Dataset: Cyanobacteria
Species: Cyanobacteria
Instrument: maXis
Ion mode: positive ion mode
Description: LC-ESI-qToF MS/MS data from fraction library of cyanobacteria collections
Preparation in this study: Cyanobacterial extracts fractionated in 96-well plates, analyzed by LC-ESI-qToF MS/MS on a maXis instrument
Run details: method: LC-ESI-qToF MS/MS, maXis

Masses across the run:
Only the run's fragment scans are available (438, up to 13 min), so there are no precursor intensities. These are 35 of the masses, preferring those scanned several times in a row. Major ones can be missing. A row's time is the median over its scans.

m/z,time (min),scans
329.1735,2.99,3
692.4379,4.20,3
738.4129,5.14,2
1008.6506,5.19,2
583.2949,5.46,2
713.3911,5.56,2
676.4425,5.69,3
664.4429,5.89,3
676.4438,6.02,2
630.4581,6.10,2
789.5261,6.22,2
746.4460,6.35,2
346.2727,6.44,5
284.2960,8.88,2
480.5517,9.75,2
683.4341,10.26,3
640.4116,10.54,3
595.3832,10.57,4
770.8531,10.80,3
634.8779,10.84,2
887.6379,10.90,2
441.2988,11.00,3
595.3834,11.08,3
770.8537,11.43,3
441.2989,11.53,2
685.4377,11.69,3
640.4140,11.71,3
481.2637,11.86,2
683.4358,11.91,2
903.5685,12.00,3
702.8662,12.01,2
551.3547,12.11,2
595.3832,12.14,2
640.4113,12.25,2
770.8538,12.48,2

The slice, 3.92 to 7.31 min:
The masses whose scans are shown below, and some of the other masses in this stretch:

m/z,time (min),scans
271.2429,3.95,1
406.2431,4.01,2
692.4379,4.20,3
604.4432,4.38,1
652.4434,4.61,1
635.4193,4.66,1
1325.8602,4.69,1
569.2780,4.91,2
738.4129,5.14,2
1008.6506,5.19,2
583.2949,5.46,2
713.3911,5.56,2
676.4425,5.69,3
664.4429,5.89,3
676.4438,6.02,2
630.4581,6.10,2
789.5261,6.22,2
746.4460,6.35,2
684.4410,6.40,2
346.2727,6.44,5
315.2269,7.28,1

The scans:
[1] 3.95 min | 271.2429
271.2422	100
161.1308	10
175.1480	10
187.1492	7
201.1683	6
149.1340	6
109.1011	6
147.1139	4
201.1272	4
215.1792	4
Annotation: The ion is C20H31+.

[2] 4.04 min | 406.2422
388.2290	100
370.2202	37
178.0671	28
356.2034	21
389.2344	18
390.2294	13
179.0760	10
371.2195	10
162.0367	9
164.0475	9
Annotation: Likely formula C23H35NO3S ([M+H]+, ion C23H36NO3S+).
Fragment ions:
m/z 162.0367 C9H8NS+
m/z 356.2034 C22H30NOS+
m/z 370.2202 C23H32NOS+ loss of 2 H2O
m/z 388.2290 C23H34NO2S+ loss of H2O

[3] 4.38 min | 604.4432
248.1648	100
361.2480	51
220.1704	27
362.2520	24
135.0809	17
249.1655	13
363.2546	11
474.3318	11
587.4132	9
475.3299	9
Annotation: Ion formula probably C33H58N5O5+.
Fragment ions:
m/z 135.0809 C9H11O+
m/z 220.1704 C14H22NO+
m/z 248.1648 C15H22NO2+
m/z 587.4132 C33H55N4O5+ loss of NH3

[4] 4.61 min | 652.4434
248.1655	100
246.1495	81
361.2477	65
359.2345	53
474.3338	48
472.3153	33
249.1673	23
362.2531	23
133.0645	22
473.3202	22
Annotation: Likely formula C37H57N5O5 ([M+H]+, ion C37H58N5O5+). Class: Carboxylic acids and derivatives.
Fragment ions:
m/z 133.0645 C9H9O+
m/z 246.1495 C15H20NO2+
m/z 248.1655 C15H22NO2+
Ranked candidates for C37H57N5O5 [M+H]+:
Dragonamide E, C#CCCCC=C(C)C(=O)N(C)C(C(=O)N(C)C(C(=O)N(C)C(C(=O)N(C)C(Cc1ccccc1)C(N)=O)C(C)C)C(C)C)C(C)C: 38%
other: 62%

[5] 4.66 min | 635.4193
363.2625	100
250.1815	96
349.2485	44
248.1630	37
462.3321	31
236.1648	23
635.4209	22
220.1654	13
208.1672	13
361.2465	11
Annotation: Appears at about the same time as scan 4, and the two masses fit one molecule, C37H57N5O5, as [M+H]+ there and [M+H-NH3]+ here. The ion is then C37H55N4O5+.
Fragment ions:
m/z 220.1654 C9H22N3O3+
m/z 236.1648 C14H22NO2+
m/z 250.1815 C15H24NO2+
m/z 635.4209 C37H55N4O5+ (precursor)

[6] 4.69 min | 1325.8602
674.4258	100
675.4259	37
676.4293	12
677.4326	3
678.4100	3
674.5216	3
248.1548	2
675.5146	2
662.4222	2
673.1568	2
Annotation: Appears at about the same time as scan 4, and together they fit one molecule, C37H57N5O5, as [M+H]+ there and [2M+Na]+ here. The ion is then C74H114N10NaO10+.

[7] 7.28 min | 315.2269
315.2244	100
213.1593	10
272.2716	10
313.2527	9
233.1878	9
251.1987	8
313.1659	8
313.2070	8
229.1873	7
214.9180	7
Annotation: Ion formula probably C14H32N2NaO4+. This ion alone may not settle the call.

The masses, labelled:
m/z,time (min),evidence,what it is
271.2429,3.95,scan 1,probably C20H31+
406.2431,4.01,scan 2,probably C23H35NO3S [M+H]+
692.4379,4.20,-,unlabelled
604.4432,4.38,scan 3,tentatively C33H58N5O5+
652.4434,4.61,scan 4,probably C37H57N5O5 [M+H]+
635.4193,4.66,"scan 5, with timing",probably [M+H-NH3]+ of the molecule that gives 652.4434 (C37H57N5O5)
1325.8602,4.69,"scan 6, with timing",probably [2M+Na]+ of the molecule that gives 652.4434 (C37H57N5O5)
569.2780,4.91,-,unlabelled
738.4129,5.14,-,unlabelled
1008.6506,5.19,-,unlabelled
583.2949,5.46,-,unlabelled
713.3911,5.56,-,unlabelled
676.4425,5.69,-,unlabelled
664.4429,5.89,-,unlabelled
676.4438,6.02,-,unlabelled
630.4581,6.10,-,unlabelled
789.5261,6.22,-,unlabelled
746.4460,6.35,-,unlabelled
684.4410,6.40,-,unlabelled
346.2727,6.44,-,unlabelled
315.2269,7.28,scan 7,tentatively C14H32N2NaO4+

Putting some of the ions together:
- At 4.61 min, 3 masses probably come from one molecule, C37H57N5O5: 652.4434 [M+H]+, 1325.8602 [2M+Na]+ and 635.4193 [M+H-NH3]+.